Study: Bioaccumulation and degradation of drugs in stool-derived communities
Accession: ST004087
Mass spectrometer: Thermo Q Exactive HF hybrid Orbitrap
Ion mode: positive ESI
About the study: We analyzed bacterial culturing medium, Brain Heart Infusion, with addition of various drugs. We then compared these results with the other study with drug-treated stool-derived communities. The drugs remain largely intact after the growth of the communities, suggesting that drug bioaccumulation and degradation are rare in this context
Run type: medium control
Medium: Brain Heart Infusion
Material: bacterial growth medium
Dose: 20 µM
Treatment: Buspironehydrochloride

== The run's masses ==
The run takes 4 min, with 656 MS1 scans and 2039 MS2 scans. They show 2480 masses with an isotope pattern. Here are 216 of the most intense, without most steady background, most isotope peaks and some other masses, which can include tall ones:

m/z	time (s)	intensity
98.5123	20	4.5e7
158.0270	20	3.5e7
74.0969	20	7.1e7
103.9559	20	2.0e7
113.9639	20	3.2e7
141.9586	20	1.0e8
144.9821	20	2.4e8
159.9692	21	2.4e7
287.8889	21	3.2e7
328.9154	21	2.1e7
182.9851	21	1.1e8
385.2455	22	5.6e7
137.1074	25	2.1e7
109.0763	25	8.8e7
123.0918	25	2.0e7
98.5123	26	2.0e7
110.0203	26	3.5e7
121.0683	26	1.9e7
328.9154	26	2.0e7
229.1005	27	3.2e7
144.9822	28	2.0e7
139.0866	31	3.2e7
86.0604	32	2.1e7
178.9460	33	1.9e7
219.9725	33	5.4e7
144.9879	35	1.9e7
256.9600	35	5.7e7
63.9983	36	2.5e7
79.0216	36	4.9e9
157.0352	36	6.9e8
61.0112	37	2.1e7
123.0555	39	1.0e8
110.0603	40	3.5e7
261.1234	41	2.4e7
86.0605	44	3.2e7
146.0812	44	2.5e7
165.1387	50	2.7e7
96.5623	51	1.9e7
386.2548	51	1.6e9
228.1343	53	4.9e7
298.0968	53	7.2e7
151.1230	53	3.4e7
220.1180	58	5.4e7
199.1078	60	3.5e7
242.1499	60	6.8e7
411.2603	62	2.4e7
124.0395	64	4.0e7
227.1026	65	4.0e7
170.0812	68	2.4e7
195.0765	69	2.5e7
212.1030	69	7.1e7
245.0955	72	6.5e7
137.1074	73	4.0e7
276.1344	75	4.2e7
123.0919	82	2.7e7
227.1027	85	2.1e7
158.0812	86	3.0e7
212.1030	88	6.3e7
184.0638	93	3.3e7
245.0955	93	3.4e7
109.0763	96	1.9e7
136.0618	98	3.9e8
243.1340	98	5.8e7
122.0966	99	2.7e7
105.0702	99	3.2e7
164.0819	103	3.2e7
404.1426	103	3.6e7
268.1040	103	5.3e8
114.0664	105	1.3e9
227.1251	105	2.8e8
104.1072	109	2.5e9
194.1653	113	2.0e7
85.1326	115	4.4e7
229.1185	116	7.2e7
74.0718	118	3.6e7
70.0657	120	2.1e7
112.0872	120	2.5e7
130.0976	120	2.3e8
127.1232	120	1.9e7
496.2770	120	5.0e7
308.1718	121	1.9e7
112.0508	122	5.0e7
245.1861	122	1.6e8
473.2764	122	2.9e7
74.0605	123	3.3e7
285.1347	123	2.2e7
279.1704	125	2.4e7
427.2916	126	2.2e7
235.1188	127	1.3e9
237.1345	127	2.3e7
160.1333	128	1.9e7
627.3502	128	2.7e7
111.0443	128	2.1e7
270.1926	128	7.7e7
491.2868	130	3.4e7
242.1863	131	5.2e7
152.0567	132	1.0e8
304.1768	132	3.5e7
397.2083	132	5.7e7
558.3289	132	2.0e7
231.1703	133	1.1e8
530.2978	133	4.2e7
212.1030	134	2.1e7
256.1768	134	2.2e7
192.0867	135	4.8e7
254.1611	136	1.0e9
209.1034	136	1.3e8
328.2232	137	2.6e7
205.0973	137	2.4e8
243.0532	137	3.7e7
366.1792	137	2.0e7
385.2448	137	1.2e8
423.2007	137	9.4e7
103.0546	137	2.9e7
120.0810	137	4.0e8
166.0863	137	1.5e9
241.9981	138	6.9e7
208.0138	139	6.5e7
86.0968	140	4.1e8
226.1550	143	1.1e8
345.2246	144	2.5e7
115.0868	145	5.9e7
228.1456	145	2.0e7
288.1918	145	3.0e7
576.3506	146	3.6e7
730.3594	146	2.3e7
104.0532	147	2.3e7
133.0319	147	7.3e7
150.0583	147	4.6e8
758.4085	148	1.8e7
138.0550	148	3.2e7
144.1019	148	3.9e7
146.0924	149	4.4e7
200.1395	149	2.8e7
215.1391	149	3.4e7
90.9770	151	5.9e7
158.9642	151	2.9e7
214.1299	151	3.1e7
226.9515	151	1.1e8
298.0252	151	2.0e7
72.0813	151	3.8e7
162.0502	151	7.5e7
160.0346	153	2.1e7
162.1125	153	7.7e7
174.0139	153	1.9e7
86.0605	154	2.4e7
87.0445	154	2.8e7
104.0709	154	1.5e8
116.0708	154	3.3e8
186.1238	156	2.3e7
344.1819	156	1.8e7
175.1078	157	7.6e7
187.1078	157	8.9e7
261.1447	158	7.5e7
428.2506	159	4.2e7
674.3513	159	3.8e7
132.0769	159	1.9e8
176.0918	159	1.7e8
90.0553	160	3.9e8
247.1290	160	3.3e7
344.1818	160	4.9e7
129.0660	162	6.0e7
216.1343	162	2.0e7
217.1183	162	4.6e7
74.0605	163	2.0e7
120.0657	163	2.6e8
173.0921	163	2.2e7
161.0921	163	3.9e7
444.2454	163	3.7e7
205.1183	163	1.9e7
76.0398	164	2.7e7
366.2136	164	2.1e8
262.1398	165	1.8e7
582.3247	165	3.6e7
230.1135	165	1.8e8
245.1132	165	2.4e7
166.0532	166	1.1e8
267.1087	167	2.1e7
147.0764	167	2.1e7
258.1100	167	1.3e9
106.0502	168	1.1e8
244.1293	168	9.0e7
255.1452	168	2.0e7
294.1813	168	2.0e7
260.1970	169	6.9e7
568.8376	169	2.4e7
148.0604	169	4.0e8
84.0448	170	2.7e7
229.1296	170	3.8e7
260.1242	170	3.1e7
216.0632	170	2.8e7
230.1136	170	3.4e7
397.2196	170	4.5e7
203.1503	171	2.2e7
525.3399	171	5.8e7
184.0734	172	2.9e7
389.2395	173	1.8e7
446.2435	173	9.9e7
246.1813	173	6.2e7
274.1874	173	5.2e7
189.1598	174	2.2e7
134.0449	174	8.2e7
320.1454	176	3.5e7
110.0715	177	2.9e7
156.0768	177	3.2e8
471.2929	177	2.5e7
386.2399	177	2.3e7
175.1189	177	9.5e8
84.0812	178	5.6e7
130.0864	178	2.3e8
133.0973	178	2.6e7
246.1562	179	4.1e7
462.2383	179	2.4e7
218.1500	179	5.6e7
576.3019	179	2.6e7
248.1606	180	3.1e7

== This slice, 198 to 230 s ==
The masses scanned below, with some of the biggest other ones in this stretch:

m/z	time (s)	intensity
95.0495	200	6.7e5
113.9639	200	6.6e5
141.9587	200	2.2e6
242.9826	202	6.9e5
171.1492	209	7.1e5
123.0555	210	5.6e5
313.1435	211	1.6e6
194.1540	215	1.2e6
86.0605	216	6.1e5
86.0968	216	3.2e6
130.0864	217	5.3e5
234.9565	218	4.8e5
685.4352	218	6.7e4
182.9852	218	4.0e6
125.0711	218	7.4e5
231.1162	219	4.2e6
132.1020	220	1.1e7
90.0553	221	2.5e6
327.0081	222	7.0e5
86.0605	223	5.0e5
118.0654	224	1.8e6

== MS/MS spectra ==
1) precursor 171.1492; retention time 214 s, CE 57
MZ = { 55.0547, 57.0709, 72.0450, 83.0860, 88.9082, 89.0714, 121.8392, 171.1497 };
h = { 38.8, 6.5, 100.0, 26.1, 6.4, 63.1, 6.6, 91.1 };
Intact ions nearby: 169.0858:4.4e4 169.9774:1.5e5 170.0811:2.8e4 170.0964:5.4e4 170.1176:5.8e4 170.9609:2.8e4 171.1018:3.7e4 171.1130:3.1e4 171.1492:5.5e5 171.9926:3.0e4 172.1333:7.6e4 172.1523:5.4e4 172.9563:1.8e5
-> Likely formula C9H18N2O ([M+H]+, ion C9H19N2O+). (p = 0.98).
Candidates for C9H18N2O [M+H]+, with the chance of each: 3-Cyclohexyl-1,1-dimethylurea, CN(C)C(=O)NC1CCCCC1 (44%); something else (56%)
Fragment ions: 171.1497 C9H19N2O+ (precursor); 89.0714 C3H9N2O+; 83.0860 C6H11+; 72.0450 C3H6NO+; 57.0709 C4H9+; 55.0547 C4H7+

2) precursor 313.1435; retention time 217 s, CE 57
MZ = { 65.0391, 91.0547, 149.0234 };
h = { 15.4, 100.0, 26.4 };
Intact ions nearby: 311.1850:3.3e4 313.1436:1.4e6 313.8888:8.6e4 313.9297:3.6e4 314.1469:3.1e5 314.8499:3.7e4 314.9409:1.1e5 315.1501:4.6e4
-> Likely Benzyl butyl phthalate, CCCCOC(=O)c1ccccc1C(=O)OCc1ccccc1 or a close isomer (C19H20O4, [M+H]+). (p = 0.85). Likely class: Benzene and substituted derivatives.
Fragment ions: 149.0234 C8H5O3+; 91.0547 C7H7+; 65.0391 C5H5+

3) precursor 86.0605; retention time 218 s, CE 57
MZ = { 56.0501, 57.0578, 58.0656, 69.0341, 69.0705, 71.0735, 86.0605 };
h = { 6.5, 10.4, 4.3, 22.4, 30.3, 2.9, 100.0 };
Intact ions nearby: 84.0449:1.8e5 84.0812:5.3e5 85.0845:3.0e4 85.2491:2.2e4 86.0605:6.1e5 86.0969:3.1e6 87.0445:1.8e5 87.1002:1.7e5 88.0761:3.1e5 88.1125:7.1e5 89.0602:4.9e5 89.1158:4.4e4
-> Likely formula C4H7NO ([M+H]+, ion C4H8NO+). (p = 0.94) The spectrum may be mixed.
Candidates, with the chance of each: 2-Pyrrolidinone, OC1=NCCC1 as [M+H]+ (12%); gamma-Aminobutyric acid, NCCCC(=O)O as [M+H-H2O]+ (4%); something else (84%)
Fragment ions: 86.0605 C4H8NO+ (precursor); 69.0341 C4H5O+; 58.0656 C3H8N+; 56.0501 C3H6N+

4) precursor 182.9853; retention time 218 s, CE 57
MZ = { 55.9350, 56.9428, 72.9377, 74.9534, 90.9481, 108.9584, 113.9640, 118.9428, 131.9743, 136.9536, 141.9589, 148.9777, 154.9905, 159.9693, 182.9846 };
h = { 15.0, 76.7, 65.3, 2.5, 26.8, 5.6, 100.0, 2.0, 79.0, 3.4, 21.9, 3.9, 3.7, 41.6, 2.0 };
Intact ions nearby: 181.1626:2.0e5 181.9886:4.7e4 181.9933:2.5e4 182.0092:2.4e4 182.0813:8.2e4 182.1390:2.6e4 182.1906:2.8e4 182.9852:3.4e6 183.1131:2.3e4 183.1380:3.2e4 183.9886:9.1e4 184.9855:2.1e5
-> Likely inorganic or metal-containing ion. (p = 0.80)

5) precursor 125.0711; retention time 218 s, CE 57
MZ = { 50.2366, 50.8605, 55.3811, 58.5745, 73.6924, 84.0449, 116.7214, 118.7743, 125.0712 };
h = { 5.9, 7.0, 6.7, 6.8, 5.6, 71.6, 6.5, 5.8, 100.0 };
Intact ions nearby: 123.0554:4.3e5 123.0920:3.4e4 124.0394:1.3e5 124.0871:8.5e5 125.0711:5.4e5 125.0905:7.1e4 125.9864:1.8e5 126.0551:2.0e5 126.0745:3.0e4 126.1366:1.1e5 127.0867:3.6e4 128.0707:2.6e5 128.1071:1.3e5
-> Composition C6H9N2O+; not identified further. A better scan would help confirm this. (p = 0.98).
Fragment ions: 125.0712 C6H9N2O+ (precursor); 84.0449 C4H6NO+

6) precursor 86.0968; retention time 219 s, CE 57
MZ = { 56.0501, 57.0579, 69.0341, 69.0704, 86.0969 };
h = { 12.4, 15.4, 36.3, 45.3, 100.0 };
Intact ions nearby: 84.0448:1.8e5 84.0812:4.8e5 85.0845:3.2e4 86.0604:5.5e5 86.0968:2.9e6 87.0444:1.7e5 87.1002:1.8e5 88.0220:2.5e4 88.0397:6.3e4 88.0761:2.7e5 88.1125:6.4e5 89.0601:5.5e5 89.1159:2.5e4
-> Tentatively Piperidine, C1CCNCC1 or a related isomer (C5H11N, [M+H]+). (p = 0.58).
Candidates for C5H11N [M+H]+, with the chance of each: Piperidine, C1CCNCC1 (36%); 2-Methylpyrrolidine, CC1CCCN1 (3%); something else (61%)
Fragment ions: 86.0969 C5H12N+ (precursor); 69.0704 C5H9+; 56.0501 C3H6N+

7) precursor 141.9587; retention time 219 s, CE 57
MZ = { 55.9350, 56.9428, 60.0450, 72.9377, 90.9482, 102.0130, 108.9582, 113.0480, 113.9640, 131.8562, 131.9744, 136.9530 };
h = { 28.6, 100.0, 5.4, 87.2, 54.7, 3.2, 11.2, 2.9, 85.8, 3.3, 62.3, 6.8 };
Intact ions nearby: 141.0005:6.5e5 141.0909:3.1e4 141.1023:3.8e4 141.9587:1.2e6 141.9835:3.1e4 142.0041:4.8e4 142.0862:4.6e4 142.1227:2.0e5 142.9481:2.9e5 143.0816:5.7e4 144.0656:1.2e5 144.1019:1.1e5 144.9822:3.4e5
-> Likely inorganic or metal-containing ion. (p = 0.80)

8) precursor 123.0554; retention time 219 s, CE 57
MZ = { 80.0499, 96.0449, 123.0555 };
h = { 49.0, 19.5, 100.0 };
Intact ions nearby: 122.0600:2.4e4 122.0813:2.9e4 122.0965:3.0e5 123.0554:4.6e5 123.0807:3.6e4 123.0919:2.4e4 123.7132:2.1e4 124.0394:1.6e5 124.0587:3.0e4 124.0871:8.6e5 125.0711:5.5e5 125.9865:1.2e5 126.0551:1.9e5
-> Likely Nicotinamide, NC(=O)c1cccnc1 (C6H6N2O, [M+H]+). (p = 0.88). Likely class: Pyridines and derivatives.
Candidates for C6H6N2O [M+H]+, with the chance of each: Nicotinamide, NC(=O)c1cccnc1 (88%); Isonicotinamide, NC(=O)c1ccncc1 (8%); something else (4%)
Fragment ions: 123.0555 C6H7N2O+ (precursor); 96.0449 C5H6NO+; 80.0499 C5H6N+

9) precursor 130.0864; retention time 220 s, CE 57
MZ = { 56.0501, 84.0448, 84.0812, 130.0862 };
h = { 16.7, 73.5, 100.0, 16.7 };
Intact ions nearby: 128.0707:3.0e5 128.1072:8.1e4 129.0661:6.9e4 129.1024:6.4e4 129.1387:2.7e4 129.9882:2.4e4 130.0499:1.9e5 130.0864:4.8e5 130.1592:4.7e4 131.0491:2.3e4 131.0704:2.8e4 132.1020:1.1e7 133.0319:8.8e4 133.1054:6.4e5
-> Tentatively Pipecolic acid, O=C(O)C1CCCCN1 (C6H11NO2, [M+H]+). (p = 0.70). Likely class: Carboxylic acids and derivatives.
Candidates for C6H11NO2 [M+H]+, with the chance of each: Pipecolic acid, O=C(O)C1CCCCN1 (70%); something else (30%)
Fragment ions: 130.0862 C6H12NO2+ (precursor); 84.0812 C5H10N+; 84.0448 C4H6NO+; 56.0501 C3H6N+

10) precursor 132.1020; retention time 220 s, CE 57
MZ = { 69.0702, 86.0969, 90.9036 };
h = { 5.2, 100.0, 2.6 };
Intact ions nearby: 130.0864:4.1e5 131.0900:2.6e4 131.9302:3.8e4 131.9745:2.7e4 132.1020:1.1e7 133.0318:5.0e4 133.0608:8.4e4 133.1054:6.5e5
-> Likely formula C6H13NO2 ([M+H]+, ion C6H14NO2+). (p = 0.77). Likely class: Carboxylic acids and derivatives.
Candidates for C6H13NO2 [M+H]+, with the chance of each: Leucine, CC(C)CC(N)C(=O)O (34%); Isoleucine, CCC(C)C(N)C(=O)O (7%); something else (59%)
Fragment ions: 86.0969 C5H12N+; 69.0702 C5H9+

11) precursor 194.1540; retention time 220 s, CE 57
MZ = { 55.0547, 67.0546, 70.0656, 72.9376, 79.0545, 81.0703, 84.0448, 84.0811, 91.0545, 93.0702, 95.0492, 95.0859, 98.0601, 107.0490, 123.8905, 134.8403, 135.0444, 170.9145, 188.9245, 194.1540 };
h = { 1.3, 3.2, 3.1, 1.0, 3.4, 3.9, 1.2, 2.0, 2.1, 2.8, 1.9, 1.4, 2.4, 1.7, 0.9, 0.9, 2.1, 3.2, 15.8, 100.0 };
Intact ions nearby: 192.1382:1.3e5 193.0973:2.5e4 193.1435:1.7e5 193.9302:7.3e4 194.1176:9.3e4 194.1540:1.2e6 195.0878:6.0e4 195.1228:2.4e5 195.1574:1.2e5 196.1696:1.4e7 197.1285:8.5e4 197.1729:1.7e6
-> Composition C12H20NO+; not identified further. (p = 0.99).
Fragment ions: 194.1540 C12H20NO+ (precursor); 107.0490 C7H7O+; 98.0601 C5H8NO+; 95.0859 C7H11+; 95.0492 C6H7O+; 93.0702 C7H9+; 91.0545 C7H7+; 84.0811 C5H10N+; 84.0448 C4H6NO+; 81.0703 C6H9+; 79.0545 C6H7+; 70.0656 C4H8N+; 67.0546 C5H7+; 55.0547 C4H7+

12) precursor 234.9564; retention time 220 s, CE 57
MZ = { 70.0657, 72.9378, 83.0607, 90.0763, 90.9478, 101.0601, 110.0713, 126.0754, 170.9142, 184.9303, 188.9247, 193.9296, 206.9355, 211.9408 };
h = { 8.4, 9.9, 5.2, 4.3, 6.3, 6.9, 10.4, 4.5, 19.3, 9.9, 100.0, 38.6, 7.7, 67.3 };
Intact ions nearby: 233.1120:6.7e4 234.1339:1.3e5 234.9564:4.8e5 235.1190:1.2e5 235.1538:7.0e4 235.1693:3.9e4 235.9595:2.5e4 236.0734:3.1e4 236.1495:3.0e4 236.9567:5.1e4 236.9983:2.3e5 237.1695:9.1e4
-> Likely inorganic or metal-containing ion. (p = 0.80)

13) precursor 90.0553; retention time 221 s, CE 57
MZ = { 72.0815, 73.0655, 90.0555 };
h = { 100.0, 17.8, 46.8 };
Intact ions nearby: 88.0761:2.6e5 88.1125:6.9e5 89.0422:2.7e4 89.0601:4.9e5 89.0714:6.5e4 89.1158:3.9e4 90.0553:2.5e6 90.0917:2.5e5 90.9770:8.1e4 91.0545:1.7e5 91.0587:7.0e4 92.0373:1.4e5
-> Composition C3H8NO2+; not identified further. A better scan would help confirm this. Some main peaks are unassigned, so the spectrum may be mixed.

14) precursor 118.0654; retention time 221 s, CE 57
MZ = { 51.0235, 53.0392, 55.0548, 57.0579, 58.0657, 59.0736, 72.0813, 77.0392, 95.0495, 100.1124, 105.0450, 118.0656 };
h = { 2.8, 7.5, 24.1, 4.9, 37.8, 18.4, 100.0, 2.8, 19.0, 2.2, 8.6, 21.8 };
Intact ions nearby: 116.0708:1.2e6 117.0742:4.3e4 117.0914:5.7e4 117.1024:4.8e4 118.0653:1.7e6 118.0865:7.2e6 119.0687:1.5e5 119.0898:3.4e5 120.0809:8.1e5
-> Composition C8H8N+; not identified further. The spectrum may be mixed.

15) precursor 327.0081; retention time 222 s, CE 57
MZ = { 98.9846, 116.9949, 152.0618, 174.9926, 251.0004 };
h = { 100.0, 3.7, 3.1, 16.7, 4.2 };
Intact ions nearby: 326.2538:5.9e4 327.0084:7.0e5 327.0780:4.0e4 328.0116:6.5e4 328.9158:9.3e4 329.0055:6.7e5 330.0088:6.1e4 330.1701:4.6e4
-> Best ion formula, uncertain: C9H19Cl3O4P+.

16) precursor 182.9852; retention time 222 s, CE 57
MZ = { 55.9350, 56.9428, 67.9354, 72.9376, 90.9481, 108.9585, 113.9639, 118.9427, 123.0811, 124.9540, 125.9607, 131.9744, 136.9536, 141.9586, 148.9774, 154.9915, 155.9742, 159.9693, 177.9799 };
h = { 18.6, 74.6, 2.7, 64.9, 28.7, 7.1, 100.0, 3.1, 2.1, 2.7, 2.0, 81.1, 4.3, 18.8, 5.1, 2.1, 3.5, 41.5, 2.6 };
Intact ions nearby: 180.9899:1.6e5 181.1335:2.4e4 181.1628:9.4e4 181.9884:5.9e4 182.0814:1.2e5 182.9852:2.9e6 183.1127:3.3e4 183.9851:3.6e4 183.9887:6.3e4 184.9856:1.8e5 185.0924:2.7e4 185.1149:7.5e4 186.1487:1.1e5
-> Likely inorganic or metal-containing ion. (p = 0.80)

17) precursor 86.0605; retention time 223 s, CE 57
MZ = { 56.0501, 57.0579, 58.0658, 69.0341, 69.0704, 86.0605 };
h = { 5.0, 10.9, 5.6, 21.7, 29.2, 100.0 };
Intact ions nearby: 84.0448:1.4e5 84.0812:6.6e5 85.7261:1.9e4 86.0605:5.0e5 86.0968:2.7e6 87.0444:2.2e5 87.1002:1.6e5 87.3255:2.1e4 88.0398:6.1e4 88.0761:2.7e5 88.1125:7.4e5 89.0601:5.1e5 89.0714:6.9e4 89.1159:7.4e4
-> Likely formula C4H7NO ([M+H]+, ion C4H8NO+). (p = 0.95) The spectrum may be mixed.
Candidates, with the chance of each: 2-Pyrrolidinone, OC1=NCCC1 as [M+H]+ (12%); gamma-Aminobutyric acid, NCCCC(=O)O as [M+H-H2O]+ (4%); something else (84%)
Fragment ions: 86.0605 C4H8NO+ (precursor); 69.0341 C4H5O+; 58.0658 C3H8N+; 56.0501 C3H6N+

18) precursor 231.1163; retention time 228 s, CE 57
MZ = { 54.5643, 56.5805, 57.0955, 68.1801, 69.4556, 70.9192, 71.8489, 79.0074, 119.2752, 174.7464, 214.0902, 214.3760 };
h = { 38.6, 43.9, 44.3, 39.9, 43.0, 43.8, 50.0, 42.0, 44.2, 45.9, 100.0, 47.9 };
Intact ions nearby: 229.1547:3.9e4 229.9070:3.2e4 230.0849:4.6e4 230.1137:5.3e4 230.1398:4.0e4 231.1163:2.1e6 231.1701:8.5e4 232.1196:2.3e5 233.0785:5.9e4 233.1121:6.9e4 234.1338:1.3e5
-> Best ion formula, uncertain: C10H19N2O2S+. Some main peaks are unassigned, so the spectrum may be mixed.

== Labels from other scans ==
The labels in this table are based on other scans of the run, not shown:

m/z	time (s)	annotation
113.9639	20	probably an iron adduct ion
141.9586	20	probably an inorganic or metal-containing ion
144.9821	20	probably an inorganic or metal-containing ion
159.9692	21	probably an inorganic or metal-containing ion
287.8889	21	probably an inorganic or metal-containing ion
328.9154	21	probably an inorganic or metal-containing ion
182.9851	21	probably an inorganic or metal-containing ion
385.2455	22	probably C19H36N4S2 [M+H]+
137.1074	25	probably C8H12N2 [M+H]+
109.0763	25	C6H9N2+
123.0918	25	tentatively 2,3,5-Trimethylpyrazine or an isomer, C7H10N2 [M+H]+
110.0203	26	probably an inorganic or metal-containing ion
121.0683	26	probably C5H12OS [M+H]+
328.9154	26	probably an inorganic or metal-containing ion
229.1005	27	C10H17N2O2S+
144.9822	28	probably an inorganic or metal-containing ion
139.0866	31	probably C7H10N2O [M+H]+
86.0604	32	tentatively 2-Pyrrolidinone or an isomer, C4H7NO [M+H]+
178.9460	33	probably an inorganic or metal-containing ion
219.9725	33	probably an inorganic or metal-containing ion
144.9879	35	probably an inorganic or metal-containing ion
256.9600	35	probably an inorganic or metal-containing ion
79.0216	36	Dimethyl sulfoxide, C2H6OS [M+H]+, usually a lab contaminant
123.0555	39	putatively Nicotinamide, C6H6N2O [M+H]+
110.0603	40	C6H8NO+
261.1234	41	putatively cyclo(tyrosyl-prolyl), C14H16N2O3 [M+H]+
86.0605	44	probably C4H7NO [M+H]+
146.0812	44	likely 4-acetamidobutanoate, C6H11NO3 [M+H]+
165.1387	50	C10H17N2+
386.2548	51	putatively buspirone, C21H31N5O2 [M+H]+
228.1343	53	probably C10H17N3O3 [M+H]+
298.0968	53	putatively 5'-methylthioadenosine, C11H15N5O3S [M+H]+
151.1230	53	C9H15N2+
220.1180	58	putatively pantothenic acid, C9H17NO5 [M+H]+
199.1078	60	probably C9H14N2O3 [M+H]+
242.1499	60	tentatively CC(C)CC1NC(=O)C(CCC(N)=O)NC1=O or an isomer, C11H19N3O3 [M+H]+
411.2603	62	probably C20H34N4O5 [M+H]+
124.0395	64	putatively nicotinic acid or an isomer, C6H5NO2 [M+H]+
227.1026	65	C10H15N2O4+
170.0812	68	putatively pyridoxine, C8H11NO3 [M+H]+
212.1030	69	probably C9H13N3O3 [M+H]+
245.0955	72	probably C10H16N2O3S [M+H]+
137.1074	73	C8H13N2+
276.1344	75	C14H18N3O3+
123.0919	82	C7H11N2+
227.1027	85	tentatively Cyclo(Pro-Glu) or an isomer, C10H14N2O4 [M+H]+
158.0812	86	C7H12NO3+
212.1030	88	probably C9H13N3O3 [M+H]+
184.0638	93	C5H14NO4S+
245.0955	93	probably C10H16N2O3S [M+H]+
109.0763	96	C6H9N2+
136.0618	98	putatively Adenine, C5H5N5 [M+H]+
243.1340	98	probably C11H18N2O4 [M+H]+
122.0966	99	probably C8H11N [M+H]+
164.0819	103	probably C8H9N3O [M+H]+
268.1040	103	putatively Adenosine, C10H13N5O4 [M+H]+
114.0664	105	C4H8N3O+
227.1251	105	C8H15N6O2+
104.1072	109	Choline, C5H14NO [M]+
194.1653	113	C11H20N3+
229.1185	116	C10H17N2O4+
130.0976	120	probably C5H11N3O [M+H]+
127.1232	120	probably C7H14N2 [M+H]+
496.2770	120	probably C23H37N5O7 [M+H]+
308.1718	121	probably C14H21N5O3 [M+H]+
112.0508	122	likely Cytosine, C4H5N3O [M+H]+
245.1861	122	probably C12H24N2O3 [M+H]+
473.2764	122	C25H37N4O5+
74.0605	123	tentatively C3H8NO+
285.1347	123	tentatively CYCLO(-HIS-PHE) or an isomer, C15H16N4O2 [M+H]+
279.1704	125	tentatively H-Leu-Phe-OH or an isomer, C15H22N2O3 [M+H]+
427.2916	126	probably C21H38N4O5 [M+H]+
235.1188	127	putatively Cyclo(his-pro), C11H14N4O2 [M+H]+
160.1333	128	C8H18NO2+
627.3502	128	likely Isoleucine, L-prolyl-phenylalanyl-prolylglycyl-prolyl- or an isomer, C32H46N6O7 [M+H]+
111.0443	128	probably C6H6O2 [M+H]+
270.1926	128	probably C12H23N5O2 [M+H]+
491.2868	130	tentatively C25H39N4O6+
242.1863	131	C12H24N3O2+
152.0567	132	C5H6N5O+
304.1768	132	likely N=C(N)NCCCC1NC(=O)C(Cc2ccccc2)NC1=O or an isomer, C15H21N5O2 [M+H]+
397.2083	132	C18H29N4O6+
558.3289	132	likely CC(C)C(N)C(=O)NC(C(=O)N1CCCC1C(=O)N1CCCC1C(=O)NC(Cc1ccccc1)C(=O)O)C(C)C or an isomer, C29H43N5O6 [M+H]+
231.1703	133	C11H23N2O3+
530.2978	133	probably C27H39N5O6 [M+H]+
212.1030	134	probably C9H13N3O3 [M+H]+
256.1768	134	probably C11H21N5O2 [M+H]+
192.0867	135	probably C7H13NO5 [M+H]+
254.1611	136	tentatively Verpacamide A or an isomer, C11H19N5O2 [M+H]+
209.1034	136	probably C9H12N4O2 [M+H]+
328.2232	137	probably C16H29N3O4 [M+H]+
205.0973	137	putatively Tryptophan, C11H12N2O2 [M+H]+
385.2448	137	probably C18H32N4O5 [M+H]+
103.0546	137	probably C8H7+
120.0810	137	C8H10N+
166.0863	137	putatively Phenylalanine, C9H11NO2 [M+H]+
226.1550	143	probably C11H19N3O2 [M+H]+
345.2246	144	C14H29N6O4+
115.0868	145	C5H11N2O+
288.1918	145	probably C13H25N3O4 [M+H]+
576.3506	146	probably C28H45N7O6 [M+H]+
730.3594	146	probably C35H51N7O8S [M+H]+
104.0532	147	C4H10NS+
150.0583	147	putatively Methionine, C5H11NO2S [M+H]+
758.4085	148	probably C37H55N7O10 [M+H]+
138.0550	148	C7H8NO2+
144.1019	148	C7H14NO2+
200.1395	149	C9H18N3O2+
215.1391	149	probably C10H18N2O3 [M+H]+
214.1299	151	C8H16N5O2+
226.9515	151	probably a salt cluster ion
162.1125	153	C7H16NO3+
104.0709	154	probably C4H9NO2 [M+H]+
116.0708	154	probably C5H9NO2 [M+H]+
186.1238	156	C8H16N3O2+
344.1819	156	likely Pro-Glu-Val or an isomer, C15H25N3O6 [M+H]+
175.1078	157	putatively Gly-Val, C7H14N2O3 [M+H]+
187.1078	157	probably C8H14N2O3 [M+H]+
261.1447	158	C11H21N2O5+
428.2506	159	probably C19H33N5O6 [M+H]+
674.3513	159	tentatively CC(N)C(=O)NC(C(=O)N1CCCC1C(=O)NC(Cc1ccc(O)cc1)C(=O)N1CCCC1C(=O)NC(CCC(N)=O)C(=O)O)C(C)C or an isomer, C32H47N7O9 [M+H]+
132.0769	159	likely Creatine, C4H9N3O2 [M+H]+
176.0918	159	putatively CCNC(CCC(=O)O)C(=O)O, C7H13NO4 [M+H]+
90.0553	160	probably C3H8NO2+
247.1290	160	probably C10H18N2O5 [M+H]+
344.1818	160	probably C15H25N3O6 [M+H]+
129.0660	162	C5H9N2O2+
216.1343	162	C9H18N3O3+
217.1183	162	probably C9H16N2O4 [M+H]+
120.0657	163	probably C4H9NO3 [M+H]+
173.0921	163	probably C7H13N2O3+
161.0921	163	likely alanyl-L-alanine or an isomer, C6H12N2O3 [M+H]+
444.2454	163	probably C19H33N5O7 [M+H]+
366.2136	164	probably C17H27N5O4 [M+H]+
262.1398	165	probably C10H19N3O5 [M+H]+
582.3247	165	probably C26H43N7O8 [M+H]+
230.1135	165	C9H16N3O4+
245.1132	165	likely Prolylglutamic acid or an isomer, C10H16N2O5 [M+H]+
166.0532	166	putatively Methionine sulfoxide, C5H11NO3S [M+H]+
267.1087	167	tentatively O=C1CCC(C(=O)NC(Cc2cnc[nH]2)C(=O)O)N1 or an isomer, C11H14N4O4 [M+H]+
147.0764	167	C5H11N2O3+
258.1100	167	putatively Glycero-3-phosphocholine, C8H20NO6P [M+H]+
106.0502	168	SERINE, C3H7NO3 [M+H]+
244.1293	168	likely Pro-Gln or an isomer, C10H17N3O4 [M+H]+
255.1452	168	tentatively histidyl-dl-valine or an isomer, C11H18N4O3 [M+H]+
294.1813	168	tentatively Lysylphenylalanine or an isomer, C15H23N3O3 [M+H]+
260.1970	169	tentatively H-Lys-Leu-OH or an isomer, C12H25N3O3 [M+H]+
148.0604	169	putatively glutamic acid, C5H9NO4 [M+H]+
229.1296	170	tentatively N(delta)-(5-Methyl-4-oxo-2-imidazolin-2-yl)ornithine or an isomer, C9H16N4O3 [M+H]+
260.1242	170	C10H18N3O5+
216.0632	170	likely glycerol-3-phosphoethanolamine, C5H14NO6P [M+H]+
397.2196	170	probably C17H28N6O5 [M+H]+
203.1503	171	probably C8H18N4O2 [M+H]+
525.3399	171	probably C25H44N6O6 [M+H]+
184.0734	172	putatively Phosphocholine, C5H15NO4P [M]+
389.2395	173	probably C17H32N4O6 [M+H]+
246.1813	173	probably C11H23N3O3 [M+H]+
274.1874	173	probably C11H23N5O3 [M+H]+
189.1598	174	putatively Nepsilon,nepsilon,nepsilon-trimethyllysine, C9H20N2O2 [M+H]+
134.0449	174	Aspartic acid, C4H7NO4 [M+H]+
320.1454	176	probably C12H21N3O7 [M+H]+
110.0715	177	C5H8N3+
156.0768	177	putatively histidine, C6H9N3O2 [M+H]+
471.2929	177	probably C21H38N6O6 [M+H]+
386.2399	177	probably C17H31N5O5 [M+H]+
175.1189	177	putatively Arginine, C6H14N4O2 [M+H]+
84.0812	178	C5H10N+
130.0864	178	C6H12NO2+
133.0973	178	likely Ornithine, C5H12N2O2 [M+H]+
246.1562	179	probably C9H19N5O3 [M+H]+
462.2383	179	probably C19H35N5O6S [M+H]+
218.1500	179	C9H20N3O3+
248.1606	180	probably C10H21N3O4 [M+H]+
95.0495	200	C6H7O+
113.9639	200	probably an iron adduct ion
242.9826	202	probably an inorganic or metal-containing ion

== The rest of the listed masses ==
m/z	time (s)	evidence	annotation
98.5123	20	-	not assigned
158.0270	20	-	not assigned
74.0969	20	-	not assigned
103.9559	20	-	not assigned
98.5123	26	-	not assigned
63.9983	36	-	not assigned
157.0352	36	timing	probably [2M+H]+ of the molecule that gives 79.0216 (Dimethyl sulfoxide), usually a lab contaminant
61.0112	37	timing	probably [M+H-H2O]+ of the molecule that gives 79.0216 (Dimethyl sulfoxide), usually a lab contaminant
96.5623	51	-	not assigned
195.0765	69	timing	probably [M+H-NH3]+ of the molecule that gives 212.1030 (C9H13N3O3)
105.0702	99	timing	probably [M+H-NH3]+ of the molecule that gives 122.0966 (C8H11N)
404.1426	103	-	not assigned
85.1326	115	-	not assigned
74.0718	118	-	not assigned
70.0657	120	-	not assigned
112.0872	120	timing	probably [M+H-H2O]+ of the molecule that gives 130.0976 (C5H11N3O)
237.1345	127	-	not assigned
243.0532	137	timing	probably [M+K]+ of the molecule that gives 205.0973 (putatively Tryptophan)
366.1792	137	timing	probably [M+K]+ of the molecule that gives 328.2232 (C16H29N3O4)
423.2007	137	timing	probably [M+K]+ of the molecule that gives 385.2448 (C18H32N4O5)
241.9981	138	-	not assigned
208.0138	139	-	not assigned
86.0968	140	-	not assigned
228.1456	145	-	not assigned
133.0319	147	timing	probably [M+H-NH3]+ of the molecule that gives 150.0583 (putatively Methionine)
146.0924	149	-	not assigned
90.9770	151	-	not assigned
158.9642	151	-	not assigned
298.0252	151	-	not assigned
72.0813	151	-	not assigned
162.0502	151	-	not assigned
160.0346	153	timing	probably [M+2Na-H]+ of the molecule that gives 116.0708 (C5H9NO2)
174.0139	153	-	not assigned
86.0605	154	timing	probably [M+H-H2O]+ of the molecule that gives 104.0709 (C4H9NO2)
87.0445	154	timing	probably [M+H-NH3]+ of the molecule that gives 104.0709 (C4H9NO2)
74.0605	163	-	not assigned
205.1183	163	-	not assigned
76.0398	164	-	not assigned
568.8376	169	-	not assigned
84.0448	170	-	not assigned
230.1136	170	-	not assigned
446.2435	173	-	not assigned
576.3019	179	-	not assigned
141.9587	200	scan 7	probably an inorganic or metal-containing ion
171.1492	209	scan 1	probably C9H18N2O [M+H]+
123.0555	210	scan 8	likely Nicotinamide, C6H6N2O [M+H]+
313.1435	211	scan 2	likely Benzyl butyl phthalate or an isomer, C19H20O4 [M+H]+, usually a lab contaminant
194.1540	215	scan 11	C12H20NO+
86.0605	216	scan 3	probably C4H7NO [M+H]+ (the spectrum may be mixed)
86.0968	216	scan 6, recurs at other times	tentatively Piperidine or an isomer, C5H11N [M+H]+ (perhaps background, or a peak's tail)
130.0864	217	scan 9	tentatively Pipecolic acid, C6H11NO2 [M+H]+
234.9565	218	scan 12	probably an inorganic or metal-containing ion
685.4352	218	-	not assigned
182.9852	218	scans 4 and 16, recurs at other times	probably an inorganic or metal-containing ion (perhaps background, or a peak's tail)
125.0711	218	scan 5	probably C6H9N2O+
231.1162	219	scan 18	tentatively C10H19N2O2S+ (the spectrum may be mixed)
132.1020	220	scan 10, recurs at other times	probably C6H13NO2 [M+H]+ (perhaps background, or a peak's tail)
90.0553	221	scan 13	probably C3H8NO2+ (the spectrum may be mixed)
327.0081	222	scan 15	tentatively C9H19Cl3O4P+
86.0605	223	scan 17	probably C4H7NO [M+H]+ (the spectrum may be mixed)
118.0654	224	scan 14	probably C8H8N+ (the spectrum may be mixed)

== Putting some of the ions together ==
- At 36 s, 3 masses probably come from one molecule, Dimethyl sulfoxide (C2H6OS), usually a lab contaminant: 79.0216 [M+H]+, 61.0112 [M+H-H2O]+ and 157.0352 [2M+H]+.
- At 69 s, 2 masses probably come from one molecule, C9H13N3O3: 212.1030 [M+H]+ and 195.0765 [M+H-NH3]+.
- At 99 s, 2 masses probably come from one molecule, C8H11N: 122.0966 [M+H]+ and 105.0702 [M+H-NH3]+.
- At 120 s, 2 masses probably come from one molecule, C5H11N3O: 130.0976 [M+H]+ and 112.0872 [M+H-H2O]+.
- At 137 s, 2 masses probably come from one molecule, C16H29N3O4: 328.2232 [M+H]+ and 366.1792 [M+K]+.
- At 137 s, 2 masses probably come from one molecule, putatively Tryptophan (C11H12N2O2): 205.0973 [M+H]+ and 243.0532 [M+K]+.
- At 137 s, 2 masses probably come from one molecule, C18H32N4O5: 385.2448 [M+H]+ and 423.2007 [M+K]+.
- At 147 s, 2 masses probably come from one molecule, putatively Methionine (C5H11NO2S): 150.0583 [M+H]+ and 133.0319 [M+H-NH3]+.
- At 154 s, 3 masses probably come from one molecule, C4H9NO2: 104.0709 [M+H]+, 86.0605 [M+H-H2O]+ and 87.0445 [M+H-NH3]+.
- At 154 s, 2 masses probably come from one molecule, C5H9NO2: 116.0708 [M+H]+ and 160.0346 [M+2Na-H]+.